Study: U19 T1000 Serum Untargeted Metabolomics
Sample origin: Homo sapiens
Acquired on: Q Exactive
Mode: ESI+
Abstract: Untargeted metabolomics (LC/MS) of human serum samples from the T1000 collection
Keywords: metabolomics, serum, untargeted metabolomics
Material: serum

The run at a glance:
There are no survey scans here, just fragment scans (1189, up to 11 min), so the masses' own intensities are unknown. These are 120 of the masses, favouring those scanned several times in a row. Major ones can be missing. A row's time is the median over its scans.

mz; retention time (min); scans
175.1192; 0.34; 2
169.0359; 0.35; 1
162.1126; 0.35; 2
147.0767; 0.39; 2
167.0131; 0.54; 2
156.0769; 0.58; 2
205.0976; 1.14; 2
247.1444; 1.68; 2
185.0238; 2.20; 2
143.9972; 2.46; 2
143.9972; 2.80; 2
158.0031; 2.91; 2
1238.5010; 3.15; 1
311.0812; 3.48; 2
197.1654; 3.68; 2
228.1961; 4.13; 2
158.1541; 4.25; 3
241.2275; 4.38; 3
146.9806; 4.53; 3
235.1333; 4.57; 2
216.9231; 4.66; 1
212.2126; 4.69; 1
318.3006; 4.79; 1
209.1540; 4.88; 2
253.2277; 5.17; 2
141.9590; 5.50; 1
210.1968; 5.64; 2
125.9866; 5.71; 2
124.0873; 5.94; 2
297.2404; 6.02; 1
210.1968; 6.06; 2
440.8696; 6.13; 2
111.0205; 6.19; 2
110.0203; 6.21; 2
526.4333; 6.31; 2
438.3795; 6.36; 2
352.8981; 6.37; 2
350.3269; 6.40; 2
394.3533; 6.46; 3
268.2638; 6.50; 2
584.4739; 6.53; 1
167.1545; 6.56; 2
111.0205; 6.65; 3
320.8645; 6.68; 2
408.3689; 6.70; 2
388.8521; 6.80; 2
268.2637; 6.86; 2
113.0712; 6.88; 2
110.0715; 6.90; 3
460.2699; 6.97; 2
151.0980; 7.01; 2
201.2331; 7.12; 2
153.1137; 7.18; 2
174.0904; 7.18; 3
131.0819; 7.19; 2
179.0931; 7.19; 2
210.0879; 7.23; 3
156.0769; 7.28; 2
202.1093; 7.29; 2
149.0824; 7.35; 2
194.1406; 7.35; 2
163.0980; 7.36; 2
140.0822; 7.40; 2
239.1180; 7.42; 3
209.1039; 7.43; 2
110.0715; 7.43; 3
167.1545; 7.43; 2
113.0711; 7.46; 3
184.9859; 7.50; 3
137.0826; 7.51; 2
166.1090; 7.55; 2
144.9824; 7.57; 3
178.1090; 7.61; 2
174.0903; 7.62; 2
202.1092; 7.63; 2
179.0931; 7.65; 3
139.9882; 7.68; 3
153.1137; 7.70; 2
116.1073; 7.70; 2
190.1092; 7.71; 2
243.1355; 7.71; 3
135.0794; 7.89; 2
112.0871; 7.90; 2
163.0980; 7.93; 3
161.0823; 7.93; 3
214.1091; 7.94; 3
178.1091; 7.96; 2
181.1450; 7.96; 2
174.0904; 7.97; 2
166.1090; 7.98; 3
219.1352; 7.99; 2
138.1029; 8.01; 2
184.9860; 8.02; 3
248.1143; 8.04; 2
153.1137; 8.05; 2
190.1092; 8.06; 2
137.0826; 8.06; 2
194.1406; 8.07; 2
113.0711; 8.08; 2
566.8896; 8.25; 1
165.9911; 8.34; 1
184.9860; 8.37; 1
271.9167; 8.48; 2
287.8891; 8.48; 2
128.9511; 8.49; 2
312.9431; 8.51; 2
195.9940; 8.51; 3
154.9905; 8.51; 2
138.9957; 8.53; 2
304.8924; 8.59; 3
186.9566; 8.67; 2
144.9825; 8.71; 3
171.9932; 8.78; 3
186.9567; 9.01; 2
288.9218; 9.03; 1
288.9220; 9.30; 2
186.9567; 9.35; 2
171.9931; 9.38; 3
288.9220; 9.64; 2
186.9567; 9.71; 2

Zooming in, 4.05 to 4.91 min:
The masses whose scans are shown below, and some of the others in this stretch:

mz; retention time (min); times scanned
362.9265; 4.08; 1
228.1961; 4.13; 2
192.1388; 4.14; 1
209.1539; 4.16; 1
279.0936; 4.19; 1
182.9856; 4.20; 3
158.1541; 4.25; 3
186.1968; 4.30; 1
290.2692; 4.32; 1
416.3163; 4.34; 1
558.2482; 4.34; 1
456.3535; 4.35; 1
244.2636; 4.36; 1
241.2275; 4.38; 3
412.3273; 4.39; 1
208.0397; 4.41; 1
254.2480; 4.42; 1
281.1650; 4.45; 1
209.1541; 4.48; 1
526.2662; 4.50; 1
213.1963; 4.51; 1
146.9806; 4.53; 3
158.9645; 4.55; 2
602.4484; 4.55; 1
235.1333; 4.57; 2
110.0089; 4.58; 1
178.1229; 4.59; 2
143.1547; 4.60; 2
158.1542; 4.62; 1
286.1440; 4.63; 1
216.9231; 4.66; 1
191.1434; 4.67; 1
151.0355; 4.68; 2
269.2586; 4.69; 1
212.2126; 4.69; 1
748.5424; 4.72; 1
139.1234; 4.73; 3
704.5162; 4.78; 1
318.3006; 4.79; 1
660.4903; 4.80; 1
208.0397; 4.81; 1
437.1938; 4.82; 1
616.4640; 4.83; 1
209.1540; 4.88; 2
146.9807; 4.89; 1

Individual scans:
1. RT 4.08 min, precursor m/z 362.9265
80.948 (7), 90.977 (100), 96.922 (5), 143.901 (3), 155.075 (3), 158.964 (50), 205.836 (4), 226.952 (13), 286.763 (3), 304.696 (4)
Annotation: Likely salt cluster ion. Estimated probability 0.80.

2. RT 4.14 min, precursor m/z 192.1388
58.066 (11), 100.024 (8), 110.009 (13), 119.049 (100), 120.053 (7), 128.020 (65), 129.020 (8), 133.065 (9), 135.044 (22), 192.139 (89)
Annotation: Fragments: 133.065 C9H9O+, 119.049 C8H7O+, 58.066 C3H8N+. Likely DEET, CCN(CC)C(=O)c1cccc(C)c1 (C12H17NO, [M+H]+). Estimated probability 0.89. Likely class: Benzene and substituted derivatives.
Ranked candidates for C12H17NO [M+H]+:
0.89 DEET, CCN(CC)C(=O)c1cccc(C)c1
0.04 N,N-diethyl-4-methylbenzamide, CCN(CC)C(=O)c1ccc(C)cc1
0.07 none of these

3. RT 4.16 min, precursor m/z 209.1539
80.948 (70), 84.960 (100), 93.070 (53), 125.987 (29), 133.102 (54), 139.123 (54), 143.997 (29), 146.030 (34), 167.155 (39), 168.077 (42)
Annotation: The ion is C13H21O2+. This scan alone may not settle the call. Some main peaks are unassigned, so the spectrum may be mixed.

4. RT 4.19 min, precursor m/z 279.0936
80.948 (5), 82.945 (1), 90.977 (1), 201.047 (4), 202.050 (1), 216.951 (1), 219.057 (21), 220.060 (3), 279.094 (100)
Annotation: Precursor loses C6H6 to 201.047. Best ion formula, uncertain: C18H16OP+.

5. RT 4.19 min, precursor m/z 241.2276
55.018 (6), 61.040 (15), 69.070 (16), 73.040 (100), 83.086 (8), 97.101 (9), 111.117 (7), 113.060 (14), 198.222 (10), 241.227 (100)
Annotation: Peaks explained: 73.040 C2H5N2O+, 69.070 C5H9+. Likely formula C14H28N2O ([M+H]+, ion C14H29N2O+). Estimated probability 0.89.
Ranked candidates for C14H28N2O [M+H]+:
0.08 4-undecylimidazolidin-2-one, CCCCCCCCCCCC1CNC(=O)N1
0.07 5,5-dipentyl-1,3-diazinan-2-one, CCCCCC1(CCCCC)CNC(=O)NC1
0.04 4,5,6-tri(propan-2-yl)-1,3-diazepan-2-one, CC(C)C1CNC(=O)NC(C(C)C)C1C(C)C
0.03 CCCCCC1(CCCCC)CCNC(=O)N1 (in silico)
0.78 none of these

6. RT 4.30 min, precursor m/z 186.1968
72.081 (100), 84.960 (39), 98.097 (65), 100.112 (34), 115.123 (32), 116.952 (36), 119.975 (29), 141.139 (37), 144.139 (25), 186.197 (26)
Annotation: Precursor loses C2H7N to 141.139. Likely formula C10H23N3 ([M+H]+, ion C10H24N3+). Estimated probability 0.81.

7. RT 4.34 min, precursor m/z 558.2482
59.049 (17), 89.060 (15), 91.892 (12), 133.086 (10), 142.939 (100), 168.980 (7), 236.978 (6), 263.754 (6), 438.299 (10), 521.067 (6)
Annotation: Low-mass fragments fit 133.086 C6H13O3+, 89.060 C4H9O2+, 59.049 C3H7O+.

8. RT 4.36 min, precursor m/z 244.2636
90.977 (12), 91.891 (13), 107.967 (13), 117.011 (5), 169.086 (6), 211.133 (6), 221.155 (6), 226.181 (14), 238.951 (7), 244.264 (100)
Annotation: The ion is C15H34NO+. This scan alone may not settle the call.

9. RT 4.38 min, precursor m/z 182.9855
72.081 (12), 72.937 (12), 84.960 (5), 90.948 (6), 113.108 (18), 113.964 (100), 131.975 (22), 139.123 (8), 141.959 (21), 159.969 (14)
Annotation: Likely inorganic or metal-containing ion. Estimated probability 0.80.

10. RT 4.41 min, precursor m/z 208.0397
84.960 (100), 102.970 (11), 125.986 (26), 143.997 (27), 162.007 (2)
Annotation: Reads as calcium adduct ion (CaC7H10N3O2+). Estimated probability 0.80.

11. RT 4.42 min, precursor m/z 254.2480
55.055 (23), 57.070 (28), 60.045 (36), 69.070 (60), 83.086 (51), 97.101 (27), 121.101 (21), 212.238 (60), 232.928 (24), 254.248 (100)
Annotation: Precursor loses C2H2O to 212.238. Likely formula C16H31NO ([M+H]+, ion C16H32NO+). Estimated probability 0.87.
Ranked candidates for C16H31NO [M+H]+:
0.22 N-[(E)-tetradec-2-enyl]acetamide, CCCCCCCCCCCC=CCNC(C)=O
0.78 none of these

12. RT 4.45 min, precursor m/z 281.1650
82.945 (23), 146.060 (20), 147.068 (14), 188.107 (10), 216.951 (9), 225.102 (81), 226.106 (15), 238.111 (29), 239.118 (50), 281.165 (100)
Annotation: Precursor loses C3H6 to 239.118, C4H8 to 225.102. Peaks explained: 239.118 C15H15N2O+, 225.102 C14H13N2O+. Best ion formula, uncertain: C18H21N2O+. Estimated probability 0.73.

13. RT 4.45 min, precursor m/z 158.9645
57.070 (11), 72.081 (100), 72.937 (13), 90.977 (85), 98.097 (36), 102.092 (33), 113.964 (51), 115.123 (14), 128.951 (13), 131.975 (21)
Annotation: Likely salt cluster ion. This scan alone may not settle the call. Estimated probability 0.78.

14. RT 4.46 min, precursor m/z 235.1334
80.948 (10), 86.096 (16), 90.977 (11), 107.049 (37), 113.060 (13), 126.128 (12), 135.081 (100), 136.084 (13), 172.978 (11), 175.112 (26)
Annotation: Precursor loses C2H4O2 to 175.112. Low-mass fragments fit 135.081 C9H11O+, 126.128 C8H16N+, 113.060 C6H9O2+, 107.049 C7H7O+, 86.096 C5H12N+. Possible markers: 86.096 (leucine or isoleucine immonium).

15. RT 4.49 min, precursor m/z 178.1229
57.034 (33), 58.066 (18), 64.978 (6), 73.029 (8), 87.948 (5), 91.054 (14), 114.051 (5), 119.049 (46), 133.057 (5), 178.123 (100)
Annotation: Precursor loses C3H9N to 119.049. Likely formula C11H15NO ([M+H]+, ion C11H16NO+). This scan alone may not settle the call. Estimated probability 0.92.

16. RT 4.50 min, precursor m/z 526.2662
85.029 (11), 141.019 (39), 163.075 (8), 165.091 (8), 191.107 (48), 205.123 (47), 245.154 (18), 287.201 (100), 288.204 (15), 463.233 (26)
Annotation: Likely formula C26H36O10 ([M+NH4]+, ion C26H40NO10+). Estimated probability 0.86. Likely class: Prenol lipids.

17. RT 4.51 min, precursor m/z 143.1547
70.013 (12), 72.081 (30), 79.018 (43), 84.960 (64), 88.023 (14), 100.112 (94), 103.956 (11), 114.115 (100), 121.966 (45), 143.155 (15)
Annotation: Likely formula C8H18N2 ([M+H]+, ion C8H19N2+). Estimated probability 0.74.

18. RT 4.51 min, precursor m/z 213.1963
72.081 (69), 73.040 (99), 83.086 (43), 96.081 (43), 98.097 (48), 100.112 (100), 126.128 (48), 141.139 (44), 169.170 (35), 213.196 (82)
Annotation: Low-mass fragments fit 126.128 C8H16N+, 100.112 C6H14N+, 98.097 C6H12N+, 73.040 C2H5N2O+, 72.081 C4H10N+. Tentative formulas, best first: C12H25N2O+, score 0.83. The first would be C12H24N2O as [M+H]+.

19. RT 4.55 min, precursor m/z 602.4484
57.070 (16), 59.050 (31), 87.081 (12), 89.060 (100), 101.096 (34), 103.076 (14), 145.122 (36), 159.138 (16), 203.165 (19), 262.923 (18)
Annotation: Assigned ions: 145.122 C8H17O2+, 101.096 C6H13O+, 89.060 C4H9O2+, 59.050 C3H7O+. [M+NH4]+ of C29H60O11; a weak lead is CCCCCOCCOCCOCCOCCOCCOCCOCCOCCOCCOCCOCCCC or something close to it. Estimated probability 0.52. Likely class: Organooxygen compounds.

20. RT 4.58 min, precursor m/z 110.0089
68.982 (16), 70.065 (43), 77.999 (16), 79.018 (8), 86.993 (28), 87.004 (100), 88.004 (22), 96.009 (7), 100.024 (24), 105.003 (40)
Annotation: Reads as magnesium adduct ion (MgC3H4NO2+). Estimated probability 0.78.

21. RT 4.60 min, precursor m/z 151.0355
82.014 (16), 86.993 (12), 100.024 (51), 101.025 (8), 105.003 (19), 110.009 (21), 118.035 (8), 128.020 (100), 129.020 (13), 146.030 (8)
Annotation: Reads as magnesium adduct ion (MgC5H7N2O2+). Estimated probability 0.79.

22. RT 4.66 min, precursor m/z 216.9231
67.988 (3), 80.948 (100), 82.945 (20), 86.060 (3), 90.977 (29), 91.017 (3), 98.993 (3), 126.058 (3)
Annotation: Reads as salt cluster ion (C2O2ClF3Na3+). Estimated probability 0.97.

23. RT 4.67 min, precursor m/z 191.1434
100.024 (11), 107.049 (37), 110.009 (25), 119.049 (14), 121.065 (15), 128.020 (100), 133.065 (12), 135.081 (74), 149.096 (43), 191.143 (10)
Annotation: Precursor loses C3H6 to 149.096, C4H8 to 135.081. Best ion formula, uncertain: C13H19O+. This spectrum alone may not be enough to confirm it. Estimated probability 0.84.

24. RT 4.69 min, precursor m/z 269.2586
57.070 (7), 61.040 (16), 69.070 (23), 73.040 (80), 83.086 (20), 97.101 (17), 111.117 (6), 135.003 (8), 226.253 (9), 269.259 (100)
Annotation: Precursor loses HNCO to 226.253. Likely formula C16H32N2O ([M+H]+, ion C16H33N2O+). Estimated probability 0.81.

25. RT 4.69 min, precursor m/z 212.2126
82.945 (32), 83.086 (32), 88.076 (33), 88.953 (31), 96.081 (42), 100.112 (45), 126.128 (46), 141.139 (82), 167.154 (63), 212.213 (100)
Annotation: Precursor loses C2H7N to 167.154. Fragment formulas: 167.154 C10H19N2+, 141.139 C8H17N2+, 126.128 C8H16N+. Likely formula C12H25N3 ([M+H]+, ion C12H26N3+). Estimated probability 0.85.

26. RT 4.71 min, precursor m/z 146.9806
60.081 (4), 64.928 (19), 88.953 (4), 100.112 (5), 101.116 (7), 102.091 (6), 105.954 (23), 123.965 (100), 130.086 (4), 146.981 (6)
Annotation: Likely inorganic or metal-containing ion. Estimated probability 0.80.

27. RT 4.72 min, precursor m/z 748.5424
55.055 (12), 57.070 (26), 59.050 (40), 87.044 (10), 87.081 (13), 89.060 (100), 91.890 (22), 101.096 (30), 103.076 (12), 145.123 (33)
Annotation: Fragment formulas: 145.123 C8H17O2+, 101.096 C6H13O+, 89.060 C4H9O2+, 87.081 C5H11O+, 59.050 C3H7O+, 57.070 C4H9+. Likely formula C36H74O14 ([M+NH4]+, ion C36H78NO14+). Estimated probability 0.89. Likely class: Organooxygen compounds.

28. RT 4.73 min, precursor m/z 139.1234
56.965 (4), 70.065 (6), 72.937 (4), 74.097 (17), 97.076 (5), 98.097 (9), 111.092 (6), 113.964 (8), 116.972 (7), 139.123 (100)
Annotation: Precursor loses C2H4 to 111.092, C3H6 to 97.076. Best ion formula, uncertain: C8H15N2+. This spectrum alone may not be enough to confirm it. Estimated probability 0.73.

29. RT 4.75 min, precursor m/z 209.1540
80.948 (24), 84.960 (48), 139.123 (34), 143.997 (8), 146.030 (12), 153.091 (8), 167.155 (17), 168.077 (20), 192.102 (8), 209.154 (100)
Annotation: Precursor loses C4H8 to 153.091. Best ion formula, uncertain: C13H21O2+. This spectrum alone may not be enough to confirm it. Some main peaks are unassigned, so the spectrum may be mixed.

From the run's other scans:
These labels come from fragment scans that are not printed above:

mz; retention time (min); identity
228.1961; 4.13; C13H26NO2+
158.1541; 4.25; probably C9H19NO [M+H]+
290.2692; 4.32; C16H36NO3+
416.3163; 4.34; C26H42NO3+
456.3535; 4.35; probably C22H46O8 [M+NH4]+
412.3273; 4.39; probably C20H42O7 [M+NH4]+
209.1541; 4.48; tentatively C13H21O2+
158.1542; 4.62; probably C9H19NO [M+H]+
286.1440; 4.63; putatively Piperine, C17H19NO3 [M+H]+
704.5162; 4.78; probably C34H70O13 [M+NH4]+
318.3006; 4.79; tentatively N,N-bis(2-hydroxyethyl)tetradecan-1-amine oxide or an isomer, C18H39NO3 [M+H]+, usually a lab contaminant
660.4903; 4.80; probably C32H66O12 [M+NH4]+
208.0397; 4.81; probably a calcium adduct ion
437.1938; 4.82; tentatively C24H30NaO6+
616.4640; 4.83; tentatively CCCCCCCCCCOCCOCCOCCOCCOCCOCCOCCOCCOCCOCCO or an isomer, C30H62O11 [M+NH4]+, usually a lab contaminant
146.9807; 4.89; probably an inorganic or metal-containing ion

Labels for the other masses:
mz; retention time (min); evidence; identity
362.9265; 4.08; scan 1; probably a salt cluster ion
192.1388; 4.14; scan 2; likely DEET, C12H17NO [M+H]+
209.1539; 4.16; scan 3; probably C13H21O2+ (the spectrum may be mixed)
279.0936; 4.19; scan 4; tentatively C18H16OP+
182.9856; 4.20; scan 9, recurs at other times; probably an inorganic or metal-containing ion (perhaps background, or a peak's tail)
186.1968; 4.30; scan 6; probably C10H23N3 [M+H]+
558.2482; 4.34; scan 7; not assigned
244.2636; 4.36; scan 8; probably C15H34NO+
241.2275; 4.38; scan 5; probably C14H28N2O [M+H]+
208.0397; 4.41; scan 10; probably a calcium adduct ion
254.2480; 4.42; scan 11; probably C16H31NO [M+H]+
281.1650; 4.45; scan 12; tentatively C18H21N2O+
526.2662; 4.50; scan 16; probably C26H36O10 [M+NH4]+
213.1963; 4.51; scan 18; not assigned
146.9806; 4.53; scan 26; probably an inorganic or metal-containing ion
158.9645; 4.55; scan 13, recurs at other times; probably a salt cluster ion (perhaps background, or a peak's tail)
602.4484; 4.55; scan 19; tentatively CCCCCOCCOCCOCCOCCOCCOCCOCCOCCOCCOCCOCCCC or an isomer, C29H60O11 [M+NH4]+, usually a lab contaminant
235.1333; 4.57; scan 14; not assigned
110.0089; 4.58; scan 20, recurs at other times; probably a magnesium adduct ion (perhaps background, or a peak's tail)
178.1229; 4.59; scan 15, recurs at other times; probably C11H15NO [M+H]+ (perhaps background, or a peak's tail)
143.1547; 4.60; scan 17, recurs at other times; probably C8H18N2 [M+H]+ (perhaps background, or a peak's tail)
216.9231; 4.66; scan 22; probably a salt cluster ion
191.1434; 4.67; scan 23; tentatively C13H19O+
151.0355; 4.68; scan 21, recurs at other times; probably a magnesium adduct ion (perhaps background, or a peak's tail)
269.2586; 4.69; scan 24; probably C16H32N2O [M+H]+
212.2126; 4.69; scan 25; probably C12H25N3 [M+H]+
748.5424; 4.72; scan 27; probably C36H74O14 [M+NH4]+
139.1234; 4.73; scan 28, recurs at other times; tentatively C8H15N2+ (perhaps background, or a peak's tail)
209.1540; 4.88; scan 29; tentatively C13H21O2+ (the spectrum may be mixed)